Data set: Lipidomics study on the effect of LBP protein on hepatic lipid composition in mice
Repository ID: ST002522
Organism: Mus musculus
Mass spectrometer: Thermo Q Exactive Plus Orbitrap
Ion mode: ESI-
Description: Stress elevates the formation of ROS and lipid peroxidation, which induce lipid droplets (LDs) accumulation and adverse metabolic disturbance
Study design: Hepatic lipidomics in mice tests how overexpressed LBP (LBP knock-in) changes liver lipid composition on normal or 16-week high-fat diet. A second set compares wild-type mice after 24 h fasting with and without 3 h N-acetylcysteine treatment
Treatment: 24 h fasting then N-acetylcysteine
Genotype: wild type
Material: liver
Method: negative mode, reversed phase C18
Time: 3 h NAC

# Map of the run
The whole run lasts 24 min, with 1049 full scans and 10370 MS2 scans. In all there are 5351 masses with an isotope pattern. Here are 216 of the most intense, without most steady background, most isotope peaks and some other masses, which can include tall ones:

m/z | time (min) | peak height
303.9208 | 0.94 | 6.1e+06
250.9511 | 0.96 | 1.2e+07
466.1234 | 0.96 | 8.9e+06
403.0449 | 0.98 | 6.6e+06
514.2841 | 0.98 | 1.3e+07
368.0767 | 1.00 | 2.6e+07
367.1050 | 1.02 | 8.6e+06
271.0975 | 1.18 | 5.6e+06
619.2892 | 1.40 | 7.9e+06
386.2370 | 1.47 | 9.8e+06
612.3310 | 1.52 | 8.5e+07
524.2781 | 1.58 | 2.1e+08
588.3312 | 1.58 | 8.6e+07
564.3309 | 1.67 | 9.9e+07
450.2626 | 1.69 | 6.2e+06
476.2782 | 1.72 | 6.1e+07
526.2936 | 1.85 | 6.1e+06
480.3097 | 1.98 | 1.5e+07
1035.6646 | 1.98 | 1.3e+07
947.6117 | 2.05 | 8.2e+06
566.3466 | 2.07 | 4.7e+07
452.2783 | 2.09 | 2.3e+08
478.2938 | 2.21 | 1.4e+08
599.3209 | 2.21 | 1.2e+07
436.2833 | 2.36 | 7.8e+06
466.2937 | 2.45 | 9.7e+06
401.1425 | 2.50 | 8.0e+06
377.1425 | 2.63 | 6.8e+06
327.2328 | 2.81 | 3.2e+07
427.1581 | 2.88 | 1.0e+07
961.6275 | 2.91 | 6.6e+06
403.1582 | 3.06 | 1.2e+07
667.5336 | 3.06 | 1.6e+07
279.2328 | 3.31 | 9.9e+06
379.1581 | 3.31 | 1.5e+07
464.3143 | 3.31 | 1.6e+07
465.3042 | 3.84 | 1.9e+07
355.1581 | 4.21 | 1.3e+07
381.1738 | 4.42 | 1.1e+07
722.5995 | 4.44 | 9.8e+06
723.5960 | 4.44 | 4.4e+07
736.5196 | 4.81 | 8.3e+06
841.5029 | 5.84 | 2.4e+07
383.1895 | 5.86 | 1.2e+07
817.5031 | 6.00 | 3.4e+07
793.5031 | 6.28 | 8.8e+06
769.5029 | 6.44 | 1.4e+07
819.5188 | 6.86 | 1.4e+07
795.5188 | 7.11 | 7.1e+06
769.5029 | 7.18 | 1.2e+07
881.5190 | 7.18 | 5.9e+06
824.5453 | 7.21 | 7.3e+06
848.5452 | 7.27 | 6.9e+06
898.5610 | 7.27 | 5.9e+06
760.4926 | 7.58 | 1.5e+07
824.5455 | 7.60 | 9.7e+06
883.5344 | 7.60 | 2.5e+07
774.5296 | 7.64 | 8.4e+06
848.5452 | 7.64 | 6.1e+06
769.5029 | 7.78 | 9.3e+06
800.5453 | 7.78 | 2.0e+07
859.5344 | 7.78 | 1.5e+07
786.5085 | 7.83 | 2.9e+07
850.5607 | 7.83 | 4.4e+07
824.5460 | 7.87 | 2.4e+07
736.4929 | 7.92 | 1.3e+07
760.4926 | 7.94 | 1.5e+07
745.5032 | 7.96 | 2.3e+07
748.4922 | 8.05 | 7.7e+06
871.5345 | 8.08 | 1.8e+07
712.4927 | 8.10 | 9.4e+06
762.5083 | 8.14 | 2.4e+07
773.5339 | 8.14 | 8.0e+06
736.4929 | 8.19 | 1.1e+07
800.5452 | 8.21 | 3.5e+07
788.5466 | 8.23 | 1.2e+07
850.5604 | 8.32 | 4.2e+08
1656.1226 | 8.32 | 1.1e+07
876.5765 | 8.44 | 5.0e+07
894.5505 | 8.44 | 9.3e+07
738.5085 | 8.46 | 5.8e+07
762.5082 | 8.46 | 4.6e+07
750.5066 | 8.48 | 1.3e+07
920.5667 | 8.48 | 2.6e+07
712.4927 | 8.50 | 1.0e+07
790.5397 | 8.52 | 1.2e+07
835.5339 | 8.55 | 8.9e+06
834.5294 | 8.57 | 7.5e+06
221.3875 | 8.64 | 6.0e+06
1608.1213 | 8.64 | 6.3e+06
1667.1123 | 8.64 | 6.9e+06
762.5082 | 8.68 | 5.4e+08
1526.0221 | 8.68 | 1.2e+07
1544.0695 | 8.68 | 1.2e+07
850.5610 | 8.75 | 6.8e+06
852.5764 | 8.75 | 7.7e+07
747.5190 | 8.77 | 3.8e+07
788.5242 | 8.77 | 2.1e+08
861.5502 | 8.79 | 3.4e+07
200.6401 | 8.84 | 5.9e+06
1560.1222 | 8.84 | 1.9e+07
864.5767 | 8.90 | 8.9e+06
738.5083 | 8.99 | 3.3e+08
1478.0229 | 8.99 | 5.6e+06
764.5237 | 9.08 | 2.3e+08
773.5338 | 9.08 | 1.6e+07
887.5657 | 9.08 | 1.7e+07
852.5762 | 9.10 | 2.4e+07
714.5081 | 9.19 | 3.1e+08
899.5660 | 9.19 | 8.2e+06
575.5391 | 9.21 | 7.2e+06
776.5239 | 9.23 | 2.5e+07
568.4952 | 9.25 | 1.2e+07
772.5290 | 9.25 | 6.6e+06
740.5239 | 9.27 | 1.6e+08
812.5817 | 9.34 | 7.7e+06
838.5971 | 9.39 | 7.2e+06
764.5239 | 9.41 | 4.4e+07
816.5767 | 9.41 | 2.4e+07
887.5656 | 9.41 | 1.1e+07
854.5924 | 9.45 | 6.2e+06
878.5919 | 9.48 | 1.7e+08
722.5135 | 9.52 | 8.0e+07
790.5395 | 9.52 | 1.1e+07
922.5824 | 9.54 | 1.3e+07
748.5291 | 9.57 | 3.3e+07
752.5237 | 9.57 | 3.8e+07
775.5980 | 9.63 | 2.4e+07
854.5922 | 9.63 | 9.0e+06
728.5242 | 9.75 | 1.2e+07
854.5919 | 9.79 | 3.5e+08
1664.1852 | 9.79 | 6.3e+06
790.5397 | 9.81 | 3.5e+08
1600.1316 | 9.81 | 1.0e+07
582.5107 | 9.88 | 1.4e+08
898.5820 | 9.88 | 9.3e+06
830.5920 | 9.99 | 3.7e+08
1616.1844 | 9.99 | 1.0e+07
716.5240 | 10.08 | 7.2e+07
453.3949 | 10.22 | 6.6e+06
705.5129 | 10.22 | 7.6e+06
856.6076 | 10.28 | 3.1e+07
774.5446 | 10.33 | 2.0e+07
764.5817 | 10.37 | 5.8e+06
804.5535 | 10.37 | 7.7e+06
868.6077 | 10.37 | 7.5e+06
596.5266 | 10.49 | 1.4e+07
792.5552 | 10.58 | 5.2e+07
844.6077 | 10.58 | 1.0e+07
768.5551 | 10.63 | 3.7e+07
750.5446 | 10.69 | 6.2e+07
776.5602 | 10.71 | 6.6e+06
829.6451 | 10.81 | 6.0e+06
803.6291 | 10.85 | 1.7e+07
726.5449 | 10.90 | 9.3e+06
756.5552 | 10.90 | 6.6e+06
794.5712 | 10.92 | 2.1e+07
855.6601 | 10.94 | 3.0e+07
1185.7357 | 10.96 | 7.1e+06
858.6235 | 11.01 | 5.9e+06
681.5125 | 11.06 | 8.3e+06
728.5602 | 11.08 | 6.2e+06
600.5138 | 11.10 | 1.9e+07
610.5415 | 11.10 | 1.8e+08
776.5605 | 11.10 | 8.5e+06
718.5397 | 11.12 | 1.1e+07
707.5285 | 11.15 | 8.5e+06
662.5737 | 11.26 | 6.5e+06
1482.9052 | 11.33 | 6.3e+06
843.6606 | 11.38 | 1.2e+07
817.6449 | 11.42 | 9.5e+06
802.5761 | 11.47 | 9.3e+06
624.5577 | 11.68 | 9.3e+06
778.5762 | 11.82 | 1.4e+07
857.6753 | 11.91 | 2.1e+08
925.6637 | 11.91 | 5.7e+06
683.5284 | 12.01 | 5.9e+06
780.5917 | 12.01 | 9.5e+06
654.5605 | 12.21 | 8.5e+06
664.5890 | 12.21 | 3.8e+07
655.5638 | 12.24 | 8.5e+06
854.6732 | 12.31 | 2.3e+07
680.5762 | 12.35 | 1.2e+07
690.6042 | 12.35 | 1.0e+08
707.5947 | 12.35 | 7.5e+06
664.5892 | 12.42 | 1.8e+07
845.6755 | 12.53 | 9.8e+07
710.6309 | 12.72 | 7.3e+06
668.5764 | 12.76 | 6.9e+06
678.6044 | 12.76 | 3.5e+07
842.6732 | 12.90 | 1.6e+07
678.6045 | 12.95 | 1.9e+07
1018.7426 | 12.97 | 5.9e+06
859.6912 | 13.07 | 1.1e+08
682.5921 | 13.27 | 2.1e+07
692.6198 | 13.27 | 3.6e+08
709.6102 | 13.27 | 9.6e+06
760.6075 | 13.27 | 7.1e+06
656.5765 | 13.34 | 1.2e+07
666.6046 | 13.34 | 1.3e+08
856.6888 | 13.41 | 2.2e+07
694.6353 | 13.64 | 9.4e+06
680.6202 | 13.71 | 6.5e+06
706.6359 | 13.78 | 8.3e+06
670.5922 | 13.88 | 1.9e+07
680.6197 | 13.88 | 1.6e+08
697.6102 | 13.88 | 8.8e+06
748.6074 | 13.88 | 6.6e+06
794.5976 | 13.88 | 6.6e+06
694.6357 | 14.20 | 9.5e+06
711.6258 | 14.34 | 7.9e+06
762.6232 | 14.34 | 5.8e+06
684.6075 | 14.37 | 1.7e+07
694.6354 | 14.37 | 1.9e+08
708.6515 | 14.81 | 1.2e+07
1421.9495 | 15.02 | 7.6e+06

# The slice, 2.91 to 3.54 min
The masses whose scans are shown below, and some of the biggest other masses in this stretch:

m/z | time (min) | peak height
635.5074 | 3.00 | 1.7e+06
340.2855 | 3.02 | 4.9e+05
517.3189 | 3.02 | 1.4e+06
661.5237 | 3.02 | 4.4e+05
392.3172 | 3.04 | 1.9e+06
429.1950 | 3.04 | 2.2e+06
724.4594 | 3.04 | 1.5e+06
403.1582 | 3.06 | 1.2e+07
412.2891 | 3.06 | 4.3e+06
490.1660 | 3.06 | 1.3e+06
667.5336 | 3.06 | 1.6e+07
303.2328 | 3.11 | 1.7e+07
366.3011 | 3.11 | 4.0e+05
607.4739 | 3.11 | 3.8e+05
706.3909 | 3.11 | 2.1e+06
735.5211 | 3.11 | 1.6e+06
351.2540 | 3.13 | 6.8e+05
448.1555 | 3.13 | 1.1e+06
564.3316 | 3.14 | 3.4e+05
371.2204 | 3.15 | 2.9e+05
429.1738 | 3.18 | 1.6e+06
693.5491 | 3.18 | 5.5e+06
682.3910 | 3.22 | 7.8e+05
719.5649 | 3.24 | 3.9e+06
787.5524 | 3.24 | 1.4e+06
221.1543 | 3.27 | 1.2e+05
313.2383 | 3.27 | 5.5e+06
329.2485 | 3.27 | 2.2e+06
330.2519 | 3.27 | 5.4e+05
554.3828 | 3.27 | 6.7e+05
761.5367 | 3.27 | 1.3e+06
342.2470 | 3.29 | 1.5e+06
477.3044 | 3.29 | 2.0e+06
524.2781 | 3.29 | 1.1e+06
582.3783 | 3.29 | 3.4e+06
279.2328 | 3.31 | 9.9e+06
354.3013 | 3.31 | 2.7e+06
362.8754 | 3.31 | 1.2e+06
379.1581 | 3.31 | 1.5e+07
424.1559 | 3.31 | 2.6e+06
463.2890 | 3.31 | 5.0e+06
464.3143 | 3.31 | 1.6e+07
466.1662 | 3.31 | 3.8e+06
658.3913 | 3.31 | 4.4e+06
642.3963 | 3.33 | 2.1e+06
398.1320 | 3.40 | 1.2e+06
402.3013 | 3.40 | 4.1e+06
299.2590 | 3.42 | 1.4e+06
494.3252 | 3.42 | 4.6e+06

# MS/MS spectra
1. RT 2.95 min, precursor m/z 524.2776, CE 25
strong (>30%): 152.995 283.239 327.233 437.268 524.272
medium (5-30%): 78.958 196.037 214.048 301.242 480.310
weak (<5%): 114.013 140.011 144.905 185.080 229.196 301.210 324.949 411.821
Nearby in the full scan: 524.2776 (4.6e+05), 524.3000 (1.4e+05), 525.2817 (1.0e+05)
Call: LPE 22:6, C27H44NO7P, [M-H]-; lysophosphatidylethanolamine by its class-specific fragments. Double-bond position and branching are not determined.
Peaks: 152.995: C3H6O5P-; 214.048: C5H13NO6P-; 229.196: C17H25-; 327.233: C22H31O2-; 524.272: precursor

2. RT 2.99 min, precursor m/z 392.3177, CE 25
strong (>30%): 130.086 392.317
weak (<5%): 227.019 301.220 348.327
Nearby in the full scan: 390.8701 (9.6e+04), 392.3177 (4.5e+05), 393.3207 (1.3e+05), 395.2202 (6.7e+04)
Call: Probably FA 18:2 amide of leucine, C24H43NO3, as [M-H]-. A better scan would help confirm this. Confidence 0.73.
Peaks: 130.086: C6H12NO2-; 348.327: C23H42NO- loss of CO2; 392.317: precursor

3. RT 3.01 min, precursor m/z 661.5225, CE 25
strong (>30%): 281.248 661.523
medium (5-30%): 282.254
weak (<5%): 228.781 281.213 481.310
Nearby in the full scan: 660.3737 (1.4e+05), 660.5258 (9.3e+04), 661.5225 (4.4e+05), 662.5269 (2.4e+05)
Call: Ranked ion formulas (unconfirmed): C44H69O4- 0.08.

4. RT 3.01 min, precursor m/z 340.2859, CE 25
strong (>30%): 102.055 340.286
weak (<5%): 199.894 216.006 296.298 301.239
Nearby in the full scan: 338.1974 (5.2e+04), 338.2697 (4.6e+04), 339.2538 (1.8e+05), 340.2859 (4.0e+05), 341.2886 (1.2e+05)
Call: C20H38NO3-; most likely C20H39NO3 as [M-H]-. No structure assigned. Confidence 0.71.
Chance of each structure for C20H39NO3 [M-H]-: GABA-C16:0, CCCCCCCCCCCCCCCC(=O)NCCCC(=O)O 0.15; 2-(hexadecanoylamino)butanoic acid, CCCCCCCCCCCCCCCC(=O)NC(CC)C(=O)O (in silico) 0.06; other 0.79
Peaks: 102.055: C4H8NO2-; 340.286: precursor

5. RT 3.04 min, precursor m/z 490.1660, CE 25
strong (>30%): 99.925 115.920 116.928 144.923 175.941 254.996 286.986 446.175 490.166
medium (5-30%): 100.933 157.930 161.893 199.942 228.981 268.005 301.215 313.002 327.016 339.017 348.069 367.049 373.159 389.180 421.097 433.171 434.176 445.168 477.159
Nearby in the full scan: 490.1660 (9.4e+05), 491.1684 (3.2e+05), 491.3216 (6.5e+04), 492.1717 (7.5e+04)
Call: Reads as iron adduct ion (FeC16H38N2O9S-). Confidence 0.64.

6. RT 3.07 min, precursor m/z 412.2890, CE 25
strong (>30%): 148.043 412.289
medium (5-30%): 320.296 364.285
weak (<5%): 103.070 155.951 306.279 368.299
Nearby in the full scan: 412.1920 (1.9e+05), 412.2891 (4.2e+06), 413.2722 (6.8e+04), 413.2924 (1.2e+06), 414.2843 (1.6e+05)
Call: A weak lead: FA 18:1 amide of methionine, C23H43NO3S, [M-H]-. Confidence 0.62.
Peaks: 148.043: C5H10NO2S-; 306.279: C20H36NO-; 320.296: C21H38NO- loss of C2H4O2S; 364.285: C22H38NO3- loss of CH4S; 368.299: C22H42NOS- loss of CO2; 412.289: precursor

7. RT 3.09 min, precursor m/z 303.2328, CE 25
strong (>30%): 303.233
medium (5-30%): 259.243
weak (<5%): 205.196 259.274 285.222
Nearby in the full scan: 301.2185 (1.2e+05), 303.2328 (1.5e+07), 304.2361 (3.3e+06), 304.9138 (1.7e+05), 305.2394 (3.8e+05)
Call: A weak lead: FA 20:4, C20H32O2, [M-H]-. Confidence 0.53.
Peaks: 205.196: C15H25- loss of C5H6O2; 259.243: C19H31- loss of CO2; 285.222: C20H29O- loss of H2O; 303.233: precursor

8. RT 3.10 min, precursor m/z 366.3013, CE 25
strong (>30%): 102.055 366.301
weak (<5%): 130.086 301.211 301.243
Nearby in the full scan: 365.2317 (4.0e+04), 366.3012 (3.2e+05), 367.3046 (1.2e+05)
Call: The ion is C22H40NO3-. A better scan would help confirm this.

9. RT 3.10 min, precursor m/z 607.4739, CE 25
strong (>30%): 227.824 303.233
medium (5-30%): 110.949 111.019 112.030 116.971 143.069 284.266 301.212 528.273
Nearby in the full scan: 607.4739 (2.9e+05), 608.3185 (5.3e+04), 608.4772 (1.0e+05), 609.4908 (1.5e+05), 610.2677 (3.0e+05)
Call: Appears at about the same time as scan 7, and the two masses fit one molecule, C20H32O2, as [M-H]- there and [2M-H]- here. The ion is then C40H63O4-.

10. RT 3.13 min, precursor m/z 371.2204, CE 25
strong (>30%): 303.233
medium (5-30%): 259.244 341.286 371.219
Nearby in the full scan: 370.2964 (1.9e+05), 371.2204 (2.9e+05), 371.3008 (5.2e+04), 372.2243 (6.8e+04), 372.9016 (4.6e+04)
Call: Elutes with scan 7, and together they fit one molecule, C20H32O2, as [M-H]- there and [M-H+HCOONa]- here. A weak lead: FA 20:4, C20H32O2, [M-H+HCOONa]-. This ion alone may not settle the call. Confidence 0.66.
Peaks: 259.244: C19H31-; 303.233: C20H31O2- loss of CHNaO2; 371.219: precursor

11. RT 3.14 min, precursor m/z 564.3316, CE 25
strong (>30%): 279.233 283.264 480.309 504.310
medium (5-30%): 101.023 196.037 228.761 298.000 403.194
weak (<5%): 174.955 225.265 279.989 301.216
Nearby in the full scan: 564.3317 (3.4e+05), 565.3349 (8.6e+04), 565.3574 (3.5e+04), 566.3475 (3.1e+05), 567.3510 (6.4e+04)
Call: Level 3: LPC 18:2 | C26H50NO7P | [M+HCOO]-.
Peaks: 101.023: C4H5O3-; 196.037: C5H11NO5P-; 279.233: C18H31O2-; 283.264: C18H35O2-; 480.309: C23H47NO7P- loss of C4H4O2; 504.310: C25H47NO7P- loss of C2H4O2

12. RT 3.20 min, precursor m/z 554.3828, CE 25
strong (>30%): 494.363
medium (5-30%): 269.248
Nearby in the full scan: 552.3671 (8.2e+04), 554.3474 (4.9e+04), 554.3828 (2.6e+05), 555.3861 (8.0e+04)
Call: The ion is C27H57NO8P-. A better scan would help confirm this.

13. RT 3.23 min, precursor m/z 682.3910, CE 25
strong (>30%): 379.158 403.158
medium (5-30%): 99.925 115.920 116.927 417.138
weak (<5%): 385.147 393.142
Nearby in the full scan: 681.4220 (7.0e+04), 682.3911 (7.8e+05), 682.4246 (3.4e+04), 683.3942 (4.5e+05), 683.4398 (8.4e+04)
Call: Unknown.

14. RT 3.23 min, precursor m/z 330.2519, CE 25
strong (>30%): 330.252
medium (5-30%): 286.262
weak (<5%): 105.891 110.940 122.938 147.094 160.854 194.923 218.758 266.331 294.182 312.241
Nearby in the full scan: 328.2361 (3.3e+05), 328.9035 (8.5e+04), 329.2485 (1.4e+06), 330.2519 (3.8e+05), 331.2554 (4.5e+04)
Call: The ion is C22H33O2-. What was isolated is the M+1 isotope of that ion.

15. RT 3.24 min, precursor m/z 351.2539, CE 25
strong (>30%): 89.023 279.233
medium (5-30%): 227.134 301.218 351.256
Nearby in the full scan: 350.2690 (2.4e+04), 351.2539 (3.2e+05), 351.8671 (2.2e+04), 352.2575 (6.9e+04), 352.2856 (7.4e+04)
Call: Tentative composition C21H35O4-. Confidence 0.88.
Peaks: 279.233: C18H31O2- loss of C3H4O2; 351.256: precursor

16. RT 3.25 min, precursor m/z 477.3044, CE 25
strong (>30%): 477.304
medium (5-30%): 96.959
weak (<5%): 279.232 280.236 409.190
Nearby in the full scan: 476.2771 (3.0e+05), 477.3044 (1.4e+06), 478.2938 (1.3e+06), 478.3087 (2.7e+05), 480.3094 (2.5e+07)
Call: The ion is C28H45O4S-. A better scan would help confirm this.

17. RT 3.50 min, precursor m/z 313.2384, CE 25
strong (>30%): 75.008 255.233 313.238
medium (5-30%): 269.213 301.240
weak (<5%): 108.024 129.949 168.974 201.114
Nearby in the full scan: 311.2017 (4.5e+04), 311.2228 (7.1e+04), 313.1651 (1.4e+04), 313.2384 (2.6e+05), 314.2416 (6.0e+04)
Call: C18H33O4-; most likely C18H34O4 as [M-H]-. No structure assigned.

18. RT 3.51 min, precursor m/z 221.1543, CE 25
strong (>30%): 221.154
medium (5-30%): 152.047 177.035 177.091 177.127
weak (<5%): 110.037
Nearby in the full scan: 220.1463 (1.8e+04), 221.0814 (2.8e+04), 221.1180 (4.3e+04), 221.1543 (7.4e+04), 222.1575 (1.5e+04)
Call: The ion is C14H21O2-. May be an in-source fragment.

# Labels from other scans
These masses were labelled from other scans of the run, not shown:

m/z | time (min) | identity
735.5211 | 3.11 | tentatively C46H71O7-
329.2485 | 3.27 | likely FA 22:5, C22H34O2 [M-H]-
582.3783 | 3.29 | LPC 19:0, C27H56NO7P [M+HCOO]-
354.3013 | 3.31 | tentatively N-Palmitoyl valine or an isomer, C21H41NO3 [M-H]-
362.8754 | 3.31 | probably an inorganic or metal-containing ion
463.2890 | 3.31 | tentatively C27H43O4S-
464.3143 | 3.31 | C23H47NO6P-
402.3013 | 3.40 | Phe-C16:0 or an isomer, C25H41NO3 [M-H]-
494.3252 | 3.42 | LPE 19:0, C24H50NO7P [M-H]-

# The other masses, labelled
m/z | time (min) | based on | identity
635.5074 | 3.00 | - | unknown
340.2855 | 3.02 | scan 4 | probably C20H39NO3 [M-H]-
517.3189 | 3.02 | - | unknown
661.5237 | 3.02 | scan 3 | unknown
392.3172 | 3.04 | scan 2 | likely FA 18:2 amide of leucine, C24H43NO3 [M-H]-
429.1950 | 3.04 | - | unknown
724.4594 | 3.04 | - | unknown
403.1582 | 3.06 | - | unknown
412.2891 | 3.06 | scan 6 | tentatively FA 18:1 amide of methionine, C23H43NO3S [M-H]-
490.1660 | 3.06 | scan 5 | probably an iron adduct ion
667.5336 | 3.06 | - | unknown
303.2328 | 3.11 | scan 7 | tentatively FA 20:4, C20H32O2 [M-H]-
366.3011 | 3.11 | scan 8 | probably C22H40NO3-
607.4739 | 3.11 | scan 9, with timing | probably [2M-H]- of the molecule that gives 303.2328 (tentatively FA 20:4)
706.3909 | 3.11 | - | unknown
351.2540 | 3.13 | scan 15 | tentatively C21H35O4-
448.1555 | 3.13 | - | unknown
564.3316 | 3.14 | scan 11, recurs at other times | LPC 18:2, C26H50NO7P [M+HCOO]- (perhaps background, or a peak's tail)
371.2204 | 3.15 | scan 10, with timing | probably [M-H+HCOONa]- of the molecule that gives 303.2328 (tentatively FA 20:4)
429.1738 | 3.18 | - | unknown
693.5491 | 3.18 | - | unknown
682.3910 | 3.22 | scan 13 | unknown
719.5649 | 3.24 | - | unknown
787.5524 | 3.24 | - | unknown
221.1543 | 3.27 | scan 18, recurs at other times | probably C14H21O2- (perhaps background, or a peak's tail)
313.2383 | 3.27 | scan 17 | probably C18H34O4 [M-H]-
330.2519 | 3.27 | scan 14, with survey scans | probably an isotope peak of 329.2485
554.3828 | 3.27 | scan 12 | probably C27H57NO8P-
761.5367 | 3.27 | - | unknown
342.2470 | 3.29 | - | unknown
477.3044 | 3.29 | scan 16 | probably C28H45O4S-
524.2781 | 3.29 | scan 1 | LPE 22:6, C27H44NO7P [M-H]-
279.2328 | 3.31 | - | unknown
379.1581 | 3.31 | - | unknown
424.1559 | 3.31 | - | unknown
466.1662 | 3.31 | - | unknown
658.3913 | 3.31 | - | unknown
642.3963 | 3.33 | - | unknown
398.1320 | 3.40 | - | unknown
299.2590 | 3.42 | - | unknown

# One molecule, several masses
- At 3.11 min, 3 masses probably come from one molecule, tentatively FA 20:4 (C20H32O2): 303.2328 [M-H]-, 371.2204 [M-H+HCOONa]- and 607.4739 [2M-H]-.